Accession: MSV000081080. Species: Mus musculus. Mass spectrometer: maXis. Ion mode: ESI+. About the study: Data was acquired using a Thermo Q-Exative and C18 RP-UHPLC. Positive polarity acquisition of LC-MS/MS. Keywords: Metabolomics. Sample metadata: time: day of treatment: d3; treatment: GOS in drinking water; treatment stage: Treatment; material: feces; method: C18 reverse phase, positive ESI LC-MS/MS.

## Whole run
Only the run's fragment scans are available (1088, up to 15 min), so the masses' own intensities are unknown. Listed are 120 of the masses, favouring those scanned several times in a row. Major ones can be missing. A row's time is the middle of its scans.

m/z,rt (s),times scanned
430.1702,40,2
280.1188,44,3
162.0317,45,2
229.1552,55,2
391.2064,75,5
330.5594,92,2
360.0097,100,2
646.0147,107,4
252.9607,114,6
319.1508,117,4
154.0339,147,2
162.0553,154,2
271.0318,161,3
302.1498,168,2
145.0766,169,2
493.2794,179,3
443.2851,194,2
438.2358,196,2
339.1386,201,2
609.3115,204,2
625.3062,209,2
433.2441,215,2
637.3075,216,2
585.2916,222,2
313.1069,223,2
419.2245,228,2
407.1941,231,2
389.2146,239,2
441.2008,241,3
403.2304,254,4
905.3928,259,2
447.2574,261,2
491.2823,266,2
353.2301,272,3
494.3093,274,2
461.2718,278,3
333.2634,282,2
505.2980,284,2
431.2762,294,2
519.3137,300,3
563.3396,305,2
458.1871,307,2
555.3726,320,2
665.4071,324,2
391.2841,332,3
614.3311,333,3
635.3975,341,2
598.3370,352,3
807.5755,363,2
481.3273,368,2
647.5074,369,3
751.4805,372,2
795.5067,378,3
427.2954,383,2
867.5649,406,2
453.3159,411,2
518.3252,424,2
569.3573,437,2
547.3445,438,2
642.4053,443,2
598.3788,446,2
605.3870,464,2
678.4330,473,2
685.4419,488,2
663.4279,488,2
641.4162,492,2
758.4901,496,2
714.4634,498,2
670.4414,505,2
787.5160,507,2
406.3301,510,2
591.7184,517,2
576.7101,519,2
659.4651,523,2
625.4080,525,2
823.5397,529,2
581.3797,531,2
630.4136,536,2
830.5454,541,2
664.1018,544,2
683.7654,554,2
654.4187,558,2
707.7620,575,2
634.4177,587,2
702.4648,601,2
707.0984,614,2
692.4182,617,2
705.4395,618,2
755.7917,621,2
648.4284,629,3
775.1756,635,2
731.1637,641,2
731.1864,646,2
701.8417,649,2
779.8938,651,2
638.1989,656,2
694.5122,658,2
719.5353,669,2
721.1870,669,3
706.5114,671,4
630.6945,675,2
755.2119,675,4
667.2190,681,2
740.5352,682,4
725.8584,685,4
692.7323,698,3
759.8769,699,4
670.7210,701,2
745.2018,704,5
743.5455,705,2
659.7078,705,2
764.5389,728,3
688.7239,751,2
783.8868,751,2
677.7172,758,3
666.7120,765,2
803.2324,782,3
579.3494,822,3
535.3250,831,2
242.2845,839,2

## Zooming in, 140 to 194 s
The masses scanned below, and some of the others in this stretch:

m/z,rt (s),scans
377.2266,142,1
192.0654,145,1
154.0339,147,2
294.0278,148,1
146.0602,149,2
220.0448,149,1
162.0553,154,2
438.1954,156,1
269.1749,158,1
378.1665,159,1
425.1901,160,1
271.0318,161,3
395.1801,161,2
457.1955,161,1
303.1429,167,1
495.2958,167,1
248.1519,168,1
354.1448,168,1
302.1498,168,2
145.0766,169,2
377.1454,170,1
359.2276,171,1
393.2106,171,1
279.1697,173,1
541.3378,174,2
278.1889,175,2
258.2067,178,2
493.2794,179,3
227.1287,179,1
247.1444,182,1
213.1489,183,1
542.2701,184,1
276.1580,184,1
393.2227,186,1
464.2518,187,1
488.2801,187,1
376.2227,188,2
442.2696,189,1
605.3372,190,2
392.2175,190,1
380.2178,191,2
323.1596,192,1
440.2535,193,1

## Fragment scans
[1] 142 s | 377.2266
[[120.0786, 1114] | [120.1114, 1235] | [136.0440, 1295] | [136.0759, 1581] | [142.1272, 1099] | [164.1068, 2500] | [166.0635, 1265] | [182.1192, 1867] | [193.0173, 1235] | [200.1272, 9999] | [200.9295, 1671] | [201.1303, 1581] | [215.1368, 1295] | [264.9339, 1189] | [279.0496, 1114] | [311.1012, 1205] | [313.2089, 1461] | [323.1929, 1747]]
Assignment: Best ion formula, uncertain: C17H33N2O7+. This scan alone may not settle the call.

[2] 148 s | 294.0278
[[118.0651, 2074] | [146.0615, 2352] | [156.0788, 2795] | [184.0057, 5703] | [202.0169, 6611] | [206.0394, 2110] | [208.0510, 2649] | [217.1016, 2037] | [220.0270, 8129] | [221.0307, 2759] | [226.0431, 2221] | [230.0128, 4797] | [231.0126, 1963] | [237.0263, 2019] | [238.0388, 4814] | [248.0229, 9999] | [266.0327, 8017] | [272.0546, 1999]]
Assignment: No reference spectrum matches. Candidate ion formulas, none certain: C9H12NO8S+ 0.76. Top candidate: [M+H]+ of C9H11NO8S. Under C9H12NO8S+: fragments: 266.0327 C8H12NO7S+, 248.0229 C8H10NO6S+, 238.0388 C7H12NO6S+, 231.0126 C8H7O8+, 230.0128 C8H8NO5S+, 220.0270 C7H10NO5S+, 202.0169 C7H8NO4S+, 184.0057 C7H6NO3S+, 118.0651 C8H8N+. Neutral losses: CO to 266.0327, CH2O2 to 248.0229, CH2O2 + H2O to 230.0128, C2H2O3 to 220.0270.

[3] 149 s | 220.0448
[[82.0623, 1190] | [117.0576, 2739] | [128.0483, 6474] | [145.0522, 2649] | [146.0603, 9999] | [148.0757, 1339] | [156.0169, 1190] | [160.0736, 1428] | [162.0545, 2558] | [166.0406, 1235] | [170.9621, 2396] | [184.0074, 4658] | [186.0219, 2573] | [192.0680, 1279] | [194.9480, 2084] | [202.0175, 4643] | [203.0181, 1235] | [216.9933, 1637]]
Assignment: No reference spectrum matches. No formula scored well.

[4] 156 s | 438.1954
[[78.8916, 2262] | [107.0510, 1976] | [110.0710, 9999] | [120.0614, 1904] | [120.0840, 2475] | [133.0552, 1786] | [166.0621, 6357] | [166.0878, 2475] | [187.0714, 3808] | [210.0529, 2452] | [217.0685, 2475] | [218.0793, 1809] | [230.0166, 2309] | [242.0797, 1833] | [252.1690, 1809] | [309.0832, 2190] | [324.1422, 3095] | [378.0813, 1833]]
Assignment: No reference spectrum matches. No formula scored well. Small ions: 110.0710 C5H8N3+. Possible markers: 110.0710 (histidine immonium).

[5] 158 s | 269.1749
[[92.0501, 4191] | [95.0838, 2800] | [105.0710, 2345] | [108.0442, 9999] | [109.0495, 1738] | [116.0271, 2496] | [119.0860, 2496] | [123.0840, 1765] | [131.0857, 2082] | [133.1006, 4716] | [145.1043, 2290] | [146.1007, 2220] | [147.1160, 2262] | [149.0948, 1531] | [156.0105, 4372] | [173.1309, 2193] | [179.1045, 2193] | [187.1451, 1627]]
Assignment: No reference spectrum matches. No formula scored well. Small ions: 133.1006 C10H13+, 119.0860 C9H11+, 105.0710 C8H9+, 92.0501 C6H6N+.

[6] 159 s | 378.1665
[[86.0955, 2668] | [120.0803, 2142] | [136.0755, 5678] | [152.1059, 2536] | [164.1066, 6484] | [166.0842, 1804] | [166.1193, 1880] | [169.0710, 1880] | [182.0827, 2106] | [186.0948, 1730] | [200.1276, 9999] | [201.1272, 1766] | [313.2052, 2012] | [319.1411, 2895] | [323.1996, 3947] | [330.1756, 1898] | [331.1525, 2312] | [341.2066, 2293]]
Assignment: Best ion formula, uncertain: C18H24N3O6+. This scan alone may not settle the call.
Peak assignments:
m/z 86.0955 C5H12N+
m/z 120.0803 C8H10N+
m/z 136.0755 C8H10NO+
m/z 164.1066 C10H14NO+
m/z 166.1193 C5H16N3O3+
m/z 169.0710 C5H13O6+
m/z 200.1276 C10H18NO3+
m/z 201.1272 C14H17O+
m/z 319.1411 C17H21NO5+•
m/z 331.1525 C17H21N3O4+•

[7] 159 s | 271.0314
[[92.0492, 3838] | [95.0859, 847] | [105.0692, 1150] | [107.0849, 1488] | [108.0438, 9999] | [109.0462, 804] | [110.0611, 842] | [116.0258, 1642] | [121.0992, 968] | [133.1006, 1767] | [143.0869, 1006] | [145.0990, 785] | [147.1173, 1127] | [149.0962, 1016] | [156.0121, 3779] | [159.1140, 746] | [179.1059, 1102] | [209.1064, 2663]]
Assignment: [M+H]+ of C9H10N4O2S2, probably sulfamethizole, Cc1nnc(NS(=O)(=O)c2ccc(N)cc2)s1. Class: Benzene and substituted derivatives.
Peak assignments:
m/z 92.0492 C6H6N+ (piece *c1ccc(N)cc1)
m/z 95.0859 C7H11+
m/z 108.0438 C6H6NO+
m/z 110.0611 C6H8NO+
m/z 156.0121 C6H6NO2S+ (piece *S(=O)(=O)c1ccc(N)cc1)
Ranked candidates for C9H10N4O2S2 [M+H]+:
sulfamethizole, Cc1nnc(NS(=O)(=O)c2ccc(N)cc2)s1: 0.79
Cc1nsc(NS(=O)(=O)c2ccc(N)cc2)n1: 0.03
not listed: 0.18

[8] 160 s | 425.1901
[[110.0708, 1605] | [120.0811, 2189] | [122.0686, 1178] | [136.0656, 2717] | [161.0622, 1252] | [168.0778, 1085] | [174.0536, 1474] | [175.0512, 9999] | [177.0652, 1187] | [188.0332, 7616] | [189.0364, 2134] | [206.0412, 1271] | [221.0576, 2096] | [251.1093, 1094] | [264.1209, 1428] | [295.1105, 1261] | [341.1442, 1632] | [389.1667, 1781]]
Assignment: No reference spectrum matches. No formula scored well. Small ions: 120.0811 C8H10N+, 110.0708 C5H8N3+. Possible markers: 120.0811 (phenylalanine immonium), 110.0708 (histidine immonium).

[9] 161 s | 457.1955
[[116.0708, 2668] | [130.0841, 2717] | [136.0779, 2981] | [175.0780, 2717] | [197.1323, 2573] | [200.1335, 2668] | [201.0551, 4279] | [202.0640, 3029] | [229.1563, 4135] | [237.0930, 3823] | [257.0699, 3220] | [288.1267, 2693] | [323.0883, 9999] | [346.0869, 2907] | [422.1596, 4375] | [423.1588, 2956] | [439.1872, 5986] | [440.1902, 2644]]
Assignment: Best ion formula, uncertain: C24H29N2O7+. This scan alone may not settle the call.
Peak assignments:
m/z 116.0708 C5H10NO2+
m/z 197.1323 C15H17+
m/z 201.0551 C12H9O3+
m/z 202.0640 C15H8N+
m/z 257.0699 C14H11NO4+•
m/z 288.1267 C19H16N2O+•
m/z 323.0883 C14H15N2O7+
m/z 422.1596 C24H24NO6+
m/z 439.1872 C24H27N2O6+

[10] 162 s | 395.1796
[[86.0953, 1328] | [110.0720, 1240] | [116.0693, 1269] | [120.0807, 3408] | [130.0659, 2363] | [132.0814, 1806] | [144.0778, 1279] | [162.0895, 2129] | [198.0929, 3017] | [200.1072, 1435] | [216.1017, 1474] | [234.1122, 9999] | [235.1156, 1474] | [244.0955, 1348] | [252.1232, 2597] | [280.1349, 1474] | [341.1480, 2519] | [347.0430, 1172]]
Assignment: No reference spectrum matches. No formula scored well. Neutral losses: 3 H2O to 341.1480. Small ions: 132.0814 C9H10N+, 130.0659 C9H8N+, 120.0807 C8H10N+. Possible markers: 130.0659 (indole methylene), 120.0807 (phenylalanine immonium).

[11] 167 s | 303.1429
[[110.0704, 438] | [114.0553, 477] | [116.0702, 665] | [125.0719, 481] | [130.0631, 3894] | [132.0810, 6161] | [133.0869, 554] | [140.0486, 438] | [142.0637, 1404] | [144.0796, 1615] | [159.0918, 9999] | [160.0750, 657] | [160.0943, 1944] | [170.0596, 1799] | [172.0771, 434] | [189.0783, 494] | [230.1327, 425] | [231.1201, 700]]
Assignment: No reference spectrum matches. No formula scored well. Small ions: 159.0918 C10H11N2+, 132.0810 C9H10N+, 116.0702 C5H10NO2+. Possible markers: 159.0918 (tryptophan immonium).

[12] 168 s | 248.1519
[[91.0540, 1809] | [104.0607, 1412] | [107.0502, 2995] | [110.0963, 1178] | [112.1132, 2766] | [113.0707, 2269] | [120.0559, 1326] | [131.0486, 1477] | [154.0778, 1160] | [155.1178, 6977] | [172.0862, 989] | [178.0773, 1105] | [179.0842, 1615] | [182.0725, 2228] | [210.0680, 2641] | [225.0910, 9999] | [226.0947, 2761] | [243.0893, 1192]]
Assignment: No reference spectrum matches. No formula scored well. Small ions: 113.0707 C5H9N2O+, 110.0963 C7H12N+.

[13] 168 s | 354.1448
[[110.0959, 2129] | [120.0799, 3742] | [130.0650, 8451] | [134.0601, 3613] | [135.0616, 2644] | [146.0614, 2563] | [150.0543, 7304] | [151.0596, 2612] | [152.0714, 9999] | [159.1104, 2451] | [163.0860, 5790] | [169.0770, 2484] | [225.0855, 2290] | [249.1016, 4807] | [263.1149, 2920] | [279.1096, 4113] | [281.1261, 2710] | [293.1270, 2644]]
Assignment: Best ion formula, uncertain: C19H20N3O4+.
Peak assignments:
m/z 110.0959 C7H12N+
m/z 120.0799 C8H10N+
m/z 130.0650 C9H8N+
m/z 134.0601 C8H8NO+
m/z 150.0543 C8H8NO2+
m/z 152.0714 C8H10NO2+
m/z 163.0860 C9H11N2O+
m/z 169.0770 C11H9N2+
m/z 249.1016 C16H13N2O+
m/z 263.1149 C14H17NO4+•
m/z 293.1270 C18H17N2O2+

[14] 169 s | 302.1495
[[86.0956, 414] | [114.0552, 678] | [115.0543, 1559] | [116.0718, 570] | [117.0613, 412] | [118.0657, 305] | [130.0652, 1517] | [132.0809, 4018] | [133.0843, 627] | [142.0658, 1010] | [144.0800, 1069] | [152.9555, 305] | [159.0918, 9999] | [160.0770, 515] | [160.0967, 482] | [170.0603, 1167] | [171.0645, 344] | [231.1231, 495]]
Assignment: [M+H]+ of C16H19N3O3; probably trp-pro, NC(Cc1c[nH]c2ccccc12)C(=O)N1CCCC1C(=O)O or a near isomer. Class: Carboxylic acids and derivatives.
Peak assignments:
m/z 86.0956 C5H12N+
m/z 114.0552 C5H8NO2+
m/z 115.0543 C9H7+
m/z 130.0652 C9H8N+
m/z 132.0809 C9H10N+
m/z 142.0658 C10H8N+
m/z 144.0800 C10H10N+
m/z 159.0918 C10H11N2+
m/z 170.0603 C11H8NO+

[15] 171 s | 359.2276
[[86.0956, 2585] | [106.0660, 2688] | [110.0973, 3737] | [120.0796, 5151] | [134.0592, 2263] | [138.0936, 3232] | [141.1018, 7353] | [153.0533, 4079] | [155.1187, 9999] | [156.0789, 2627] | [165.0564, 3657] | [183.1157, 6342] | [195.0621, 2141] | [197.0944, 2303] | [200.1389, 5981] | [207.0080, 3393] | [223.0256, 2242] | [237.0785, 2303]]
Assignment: Likely formula C16H30N4O5 ([M+H]+, ion C16H31N4O5+). This scan alone may not settle the call.
Peak assignments:
m/z 86.0956 C5H12N+
m/z 106.0660 C7H8N+
m/z 110.0973 C7H12N+
m/z 141.1018 C7H13N2O+
m/z 153.0533 C6H7N3O2+•
m/z 155.1187 C8H15N2O+
m/z 165.0564 C12H7N+•
m/z 197.0944 C12H11N3+•
m/z 200.1389 C9H18N3O2+
Ranked candidates for C16H30N4O5 [M+H]+:
Asn-Leu-Leu, CC(C)CC(NC(=O)C(CC(C)C)NC(=O)C(N)CC(N)=O)C(=O)O: 0.24
not listed: 0.76

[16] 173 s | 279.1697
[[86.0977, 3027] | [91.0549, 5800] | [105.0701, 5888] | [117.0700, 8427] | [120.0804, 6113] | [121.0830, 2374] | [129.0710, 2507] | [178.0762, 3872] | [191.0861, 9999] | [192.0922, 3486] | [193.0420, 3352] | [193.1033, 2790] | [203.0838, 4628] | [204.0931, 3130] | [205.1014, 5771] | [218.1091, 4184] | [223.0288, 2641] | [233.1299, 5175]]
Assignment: Best ion formula, uncertain: C15H23N2O3+.

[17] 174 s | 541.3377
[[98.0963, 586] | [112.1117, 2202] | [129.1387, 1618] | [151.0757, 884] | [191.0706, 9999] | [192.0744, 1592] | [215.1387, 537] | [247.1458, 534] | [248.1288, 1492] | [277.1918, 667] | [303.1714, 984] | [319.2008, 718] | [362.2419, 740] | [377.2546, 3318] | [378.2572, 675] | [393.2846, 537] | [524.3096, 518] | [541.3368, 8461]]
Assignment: Likely formula C30H44N4O5 ([M+H]+, ion C30H45N4O5+).
Peak assignments:
m/z 98.0963 C6H12N+
m/z 112.1117 C7H14N+
m/z 129.1387 C7H17N2+
m/z 151.0757 C9H11O2+
m/z 191.0706 C11H11O3+
m/z 215.1387 C10H19N2O3+
m/z 247.1458 C14H19N2O2+
m/z 248.1288 C14H18NO3+
m/z 277.1918 C16H25N2O2+
m/z 303.1714 C17H23N2O3+
m/z 319.2008 C18H27N2O3+
m/z 362.2419 C20H32N3O3+
m/z 377.2546 C20H33N4O3+
m/z 393.2846 C21H37N4O3+
m/z 524.3096 C30H42N3O5+
m/z 541.3368 precursor

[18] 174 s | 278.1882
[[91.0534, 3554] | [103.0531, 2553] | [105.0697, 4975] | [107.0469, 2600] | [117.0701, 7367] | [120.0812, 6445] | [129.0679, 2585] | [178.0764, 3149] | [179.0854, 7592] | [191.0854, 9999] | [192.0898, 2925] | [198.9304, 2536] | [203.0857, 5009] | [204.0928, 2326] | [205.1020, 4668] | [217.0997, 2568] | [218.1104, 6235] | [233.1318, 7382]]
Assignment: Best ion formula, uncertain: C20H24N+. This scan alone may not settle the call.
Peak assignments:
m/z 91.0534 C7H7+
m/z 105.0697 C8H9+
m/z 117.0701 C9H9+
m/z 120.0812 C8H10N+
m/z 179.0854 C14H11+
m/z 191.0854 C15H11+
m/z 204.0928 C16H12+•
m/z 205.1020 C16H13+
m/z 218.1104 C17H14+•
m/z 233.1318 C18H17+

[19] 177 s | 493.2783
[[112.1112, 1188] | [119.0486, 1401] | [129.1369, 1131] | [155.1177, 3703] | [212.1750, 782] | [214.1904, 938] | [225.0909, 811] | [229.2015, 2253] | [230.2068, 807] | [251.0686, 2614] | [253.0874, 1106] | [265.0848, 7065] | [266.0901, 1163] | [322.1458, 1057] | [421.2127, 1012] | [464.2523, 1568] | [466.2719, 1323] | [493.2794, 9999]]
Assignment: Likely formula C28H36N4O4 ([M+H]+, ion C28H37N4O4+).
Peak assignments:
m/z 112.1112 C7H14N+
m/z 119.0486 C8H7O+
m/z 155.1177 C8H15N2O+
m/z 212.1750 C11H22N3O+
m/z 214.1904 C11H24N3O+
m/z 225.0909 C15H13O2+
m/z 229.2015 C11H25N4O+
m/z 251.0686 C14H9N3O2+•
m/z 253.0874 C16H13O3+
m/z 322.1458 C20H20NO3+
m/z 421.2127 C25H29N2O4+
m/z 464.2523 C27H34N3O4+
m/z 466.2719 C27H36N3O4+
m/z 493.2794 precursor
Ranked candidates for C28H36N4O4 [M+H]+:
O=C1C2c3cc(ccc3OC2c2ccc(O)cc2)C2CC(O)=NCCCN1CCCCNCCCN2: 0.27
O=C1CC2NCCCNCCCCN(CCCN1)C(=O)C=Cc1ccc(O)c(c1)Oc1ccc2cc1: 0.15
O=C1CC2NCCCNCCCCN(CCCN1)C(=O)C1c3c(cccc32)OC1c1ccc(O)cc1: 0.14
not listed: 0.44

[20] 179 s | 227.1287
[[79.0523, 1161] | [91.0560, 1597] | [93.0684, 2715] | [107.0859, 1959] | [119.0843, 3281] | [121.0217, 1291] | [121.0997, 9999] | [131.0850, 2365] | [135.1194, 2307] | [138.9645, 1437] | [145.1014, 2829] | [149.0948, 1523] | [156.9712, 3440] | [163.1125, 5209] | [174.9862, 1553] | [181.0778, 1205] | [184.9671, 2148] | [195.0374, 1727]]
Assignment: Best ion formula, uncertain: C12H19O4+. Some main peaks are unassigned, so the spectrum may be mixed.

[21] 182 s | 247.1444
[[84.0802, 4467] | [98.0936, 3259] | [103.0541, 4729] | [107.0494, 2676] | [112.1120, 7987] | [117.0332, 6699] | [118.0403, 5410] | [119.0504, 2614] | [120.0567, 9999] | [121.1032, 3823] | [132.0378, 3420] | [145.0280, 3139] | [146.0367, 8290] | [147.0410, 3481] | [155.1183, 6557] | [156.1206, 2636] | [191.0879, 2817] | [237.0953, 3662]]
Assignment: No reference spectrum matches. Candidate ion formulas, none certain: C14H19N2O2+ 0.51. Under C14H19N2O2+: fragments: 155.1183 C8H15N2O+, 145.0280 C9H5O2+, 117.0332 C8H5O+, 112.1120 C7H14N+, 107.0494 C7H7O+, 103.0541 C8H7+, 84.0802 C5H10N+.

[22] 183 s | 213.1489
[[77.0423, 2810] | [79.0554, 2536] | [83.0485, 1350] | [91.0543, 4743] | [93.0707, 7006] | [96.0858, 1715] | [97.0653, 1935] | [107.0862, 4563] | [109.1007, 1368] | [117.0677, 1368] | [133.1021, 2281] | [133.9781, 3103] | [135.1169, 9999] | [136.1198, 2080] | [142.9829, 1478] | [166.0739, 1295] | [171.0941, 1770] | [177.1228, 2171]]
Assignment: Composition C12H21O3+; not identified further. Some main peaks are unassigned, so the spectrum may be mixed.

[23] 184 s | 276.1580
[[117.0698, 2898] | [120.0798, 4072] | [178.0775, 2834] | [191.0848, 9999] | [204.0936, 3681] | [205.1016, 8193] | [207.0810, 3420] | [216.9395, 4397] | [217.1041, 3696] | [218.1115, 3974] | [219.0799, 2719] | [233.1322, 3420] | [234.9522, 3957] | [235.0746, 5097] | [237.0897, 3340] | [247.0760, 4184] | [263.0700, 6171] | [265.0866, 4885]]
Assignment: Best ion formula, uncertain: C16H22NO3+. The call may need more than this one scan. Some main peaks are unassigned, so the spectrum may be mixed.

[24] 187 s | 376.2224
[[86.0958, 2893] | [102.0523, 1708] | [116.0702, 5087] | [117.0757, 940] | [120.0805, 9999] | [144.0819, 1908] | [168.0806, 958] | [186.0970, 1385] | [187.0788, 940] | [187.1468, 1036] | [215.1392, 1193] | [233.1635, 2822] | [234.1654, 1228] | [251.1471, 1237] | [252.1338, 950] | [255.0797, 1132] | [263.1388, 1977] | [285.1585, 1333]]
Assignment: Likely formula C20H29N3O4 ([M+H]+, ion C20H30N3O4+).
Peak assignments:
m/z 86.0958 C5H12N+
m/z 116.0702 C5H10NO2+
m/z 120.0805 C8H10N+
m/z 168.0806 C12H10N+
m/z 215.1392 C10H19N2O3+
m/z 233.1635 C14H21N2O+
m/z 252.1338 C12H18N3O3+
m/z 263.1388 C14H19N2O3+
m/z 285.1585 C17H21N2O2+
Ranked candidates for C20H29N3O4 [M+H]+:
Leu-Phe-Pro, CC(C)CC(N)C(=O)NC(Cc1ccccc1)C(=O)N1CCCC1C(=O)O: 0.34
Ile-Phe-Pro, CCC(C)C(N)C(=O)NC(Cc1ccccc1)C(=O)N1CCCC1C(=O)O: 0.21
Phe-Leu-Pro, CC(C)CC(NC(=O)C(N)Cc1ccccc1)C(=O)N1CCCC1C(=O)O: 0.06
Phe-Ile-Pro, CCC(C)C(NC(=O)C(N)Cc1ccccc1)C(=O)N1CCCC1C(=O)O: 0.05
not listed: 0.34

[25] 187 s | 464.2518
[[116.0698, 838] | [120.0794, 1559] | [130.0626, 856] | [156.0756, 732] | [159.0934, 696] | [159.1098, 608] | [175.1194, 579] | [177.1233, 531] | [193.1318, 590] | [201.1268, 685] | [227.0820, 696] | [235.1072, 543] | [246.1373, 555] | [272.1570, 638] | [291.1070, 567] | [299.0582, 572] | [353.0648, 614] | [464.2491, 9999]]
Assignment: Best ion formula, uncertain: C25H35N3NaO4+. This ion alone may not settle the call.
Peak assignments:
m/z 116.0698 C5H10NO2+
m/z 120.0794 C6H11NNa+
m/z 130.0626 C7H9NNa+
m/z 177.1233 C7H17N2O3+
m/z 193.1318 C9H18N2NaO+
m/z 201.1268 C14H17O+
m/z 235.1072 C12H15N2O3+
m/z 272.1570 C10H23N3NaO4+
m/z 464.2491 precursor

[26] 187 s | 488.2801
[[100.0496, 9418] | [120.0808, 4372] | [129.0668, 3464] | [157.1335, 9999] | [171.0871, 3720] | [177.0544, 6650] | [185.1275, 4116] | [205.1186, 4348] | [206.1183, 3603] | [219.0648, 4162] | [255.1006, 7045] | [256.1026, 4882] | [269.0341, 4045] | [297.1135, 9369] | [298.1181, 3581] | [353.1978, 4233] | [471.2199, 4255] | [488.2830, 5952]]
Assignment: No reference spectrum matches. No formula scored well. Small ions: 171.0871 C6H11N4O2+, 120.0808 C8H10N+, 100.0496 C3H6N3O+. Possible markers: 120.0808 (phenylalanine immonium).

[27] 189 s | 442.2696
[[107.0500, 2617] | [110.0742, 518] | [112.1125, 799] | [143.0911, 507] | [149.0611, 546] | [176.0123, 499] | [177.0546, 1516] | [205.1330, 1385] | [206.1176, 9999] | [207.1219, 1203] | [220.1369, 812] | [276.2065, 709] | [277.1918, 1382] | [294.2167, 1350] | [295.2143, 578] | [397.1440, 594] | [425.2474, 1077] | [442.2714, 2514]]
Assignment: Likely formula C25H35N3O4 ([M+H]+, ion C25H36N3O4+). Class: Phenols.
Peak assignments:
m/z 107.0500 C7H7O+
m/z 112.1125 C7H14N+
m/z 177.0546 C10H9O3+
m/z 205.1330 C12H17N2O+
m/z 206.1176 C12H16NO2+
m/z 276.2065 C16H26N3O+
m/z 277.1918 C16H25N2O2+
m/z 294.2167 C16H28N3O2+
m/z 442.2714 precursor
Ranked candidates for C25H35N3O4 [M+H]+:
NCCCCN(CCCNC(=O)CCc1ccc(O)cc1)C(=O)CCc1ccc(O)cc1 (in silico): 0.11
O=C(CCc1ccc(O)cc1)NCCCCNCCCNC(=O)CCc1ccc(O)cc1 (in silico): 0.05
not listed: 0.84

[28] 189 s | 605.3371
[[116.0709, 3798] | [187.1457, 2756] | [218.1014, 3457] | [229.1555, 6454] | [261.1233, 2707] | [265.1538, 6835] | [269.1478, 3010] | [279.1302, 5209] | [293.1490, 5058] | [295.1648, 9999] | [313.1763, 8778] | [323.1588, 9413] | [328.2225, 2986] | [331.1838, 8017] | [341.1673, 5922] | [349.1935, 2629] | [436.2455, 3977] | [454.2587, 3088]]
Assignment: Likely formula C27H48N4O11 ([M+H]+, ion C27H49N4O11+). Class: Carboxylic acids and derivatives.
Peak assignments:
m/z 116.0709 C5H10NO2+
m/z 229.1555 C11H21N2O3+
m/z 261.1233 C14H17N2O3+
m/z 265.1538 C14H21N2O3+
m/z 279.1302 C9H19N4O6+
m/z 293.1490 C15H21N2O4+
m/z 295.1648 C15H23N2O4+
m/z 313.1763 C15H25N2O5+
m/z 323.1588 C16H23N2O5+
m/z 328.2225 C16H30N3O4+
m/z 331.1838 C10H27N4O8+
m/z 341.1673 C11H25N4O8+
m/z 436.2455 C24H36O7+•

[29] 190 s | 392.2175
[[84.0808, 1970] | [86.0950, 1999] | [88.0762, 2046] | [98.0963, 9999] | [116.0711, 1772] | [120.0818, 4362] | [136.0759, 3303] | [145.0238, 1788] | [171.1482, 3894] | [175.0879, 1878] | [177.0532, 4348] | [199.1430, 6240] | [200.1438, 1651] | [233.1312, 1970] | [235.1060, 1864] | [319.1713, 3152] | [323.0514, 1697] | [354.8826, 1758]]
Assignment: Best ion formula, uncertain: C20H30N3O5+. This scan alone may not settle the call.
Peak assignments:
m/z 84.0808 C5H10N+
m/z 88.0762 C4H10NO+
m/z 98.0963 C6H12N+
m/z 116.0711 C5H10NO2+
m/z 120.0818 C8H10N+
m/z 136.0759 C8H10NO+
m/z 145.0238 C4H5N2O4+
m/z 171.1482 C9H19N2O+
m/z 177.0532 C8H7N3O2+•
m/z 199.1430 C10H19N2O2+
m/z 233.1312 C18H17+

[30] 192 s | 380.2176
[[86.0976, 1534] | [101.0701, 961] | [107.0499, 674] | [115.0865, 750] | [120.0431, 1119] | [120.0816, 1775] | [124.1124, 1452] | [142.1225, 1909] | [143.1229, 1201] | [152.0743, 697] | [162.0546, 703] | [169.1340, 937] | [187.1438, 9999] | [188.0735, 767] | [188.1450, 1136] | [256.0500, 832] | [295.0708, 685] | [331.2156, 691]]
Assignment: Likely formula C19H29N3O5 ([M+H]+, ion C19H30N3O5+).
Peak assignments:
m/z 101.0701 C4H9N2O+
m/z 107.0499 C7H7O+
m/z 115.0865 C5H11N2O+
m/z 120.0816 C8H10N+
m/z 124.1124 C8H14N+
m/z 142.1225 C8H16NO+
m/z 162.0546 C9H8NO2+
m/z 169.1340 C9H17N2O+
m/z 187.1438 C9H19N2O2+
Ranked candidates for C19H29N3O5 [M+H]+:
Thr-Leu-Phe, CC(C)CC(NC(=O)C(N)C(C)O)C(=O)NC(Cc1ccccc1)C(=O)O: 0.15
Thr-Ile-Phe, CCC(C)C(NC(=O)C(N)C(C)O)C(=O)NC(Cc1ccccc1)C(=O)O: 0.14
not listed: 0.71

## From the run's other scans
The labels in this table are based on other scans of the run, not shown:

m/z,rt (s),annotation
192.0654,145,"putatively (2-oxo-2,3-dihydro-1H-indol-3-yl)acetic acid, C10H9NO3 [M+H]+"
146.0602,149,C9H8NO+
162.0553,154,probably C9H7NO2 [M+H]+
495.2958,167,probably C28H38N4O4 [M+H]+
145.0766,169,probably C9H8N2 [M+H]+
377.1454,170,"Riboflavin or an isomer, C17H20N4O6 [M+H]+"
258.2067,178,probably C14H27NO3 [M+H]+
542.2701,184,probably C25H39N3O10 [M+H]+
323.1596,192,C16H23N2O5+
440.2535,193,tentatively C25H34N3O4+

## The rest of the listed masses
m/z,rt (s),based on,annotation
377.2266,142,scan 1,tentatively C17H33N2O7+
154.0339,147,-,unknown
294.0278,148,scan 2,unknown
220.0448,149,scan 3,unknown
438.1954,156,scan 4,unknown
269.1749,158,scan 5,unknown
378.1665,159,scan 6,tentatively C18H24N3O6+
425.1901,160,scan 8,unknown
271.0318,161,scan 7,"likely sulfamethizole, C9H10N4O2S2 [M+H]+, often an added standard"
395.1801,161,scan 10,unknown
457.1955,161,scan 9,tentatively C24H29N2O7+
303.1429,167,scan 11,unknown
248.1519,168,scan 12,unknown
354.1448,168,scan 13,tentatively C19H20N3O4+
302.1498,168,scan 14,"likely trp-pro or an isomer, C16H19N3O3 [M+H]+"
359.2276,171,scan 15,probably C16H30N4O5 [M+H]+
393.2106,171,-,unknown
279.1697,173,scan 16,tentatively C15H23N2O3+
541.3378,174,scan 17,probably C30H44N4O5 [M+H]+
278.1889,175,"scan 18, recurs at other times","tentatively C20H24N+ (perhaps background, or a peak's tail)"
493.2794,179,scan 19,probably C28H36N4O4 [M+H]+
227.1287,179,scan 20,tentatively C12H19O4+ (the spectrum may be mixed)
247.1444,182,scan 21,unknown
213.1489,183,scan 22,probably C12H21O3+ (the spectrum may be mixed)
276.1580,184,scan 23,tentatively C16H22NO3+ (the spectrum may be mixed)
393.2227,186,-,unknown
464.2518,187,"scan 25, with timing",probably [M+Na]+ of the molecule that gives 442.2696 (C25H35N3O4)
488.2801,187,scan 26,unknown
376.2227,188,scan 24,probably C20H29N3O4 [M+H]+
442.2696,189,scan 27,probably C25H35N3O4 [M+H]+
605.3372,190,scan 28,probably C27H48N4O11 [M+H]+
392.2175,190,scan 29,tentatively C20H30N3O5+
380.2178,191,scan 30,probably C19H29N3O5 [M+H]+

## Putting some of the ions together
- At 189 s, 2 masses probably come from one molecule, C25H35N3O4: 442.2696 [M+H]+ and 464.2518 [M+Na]+.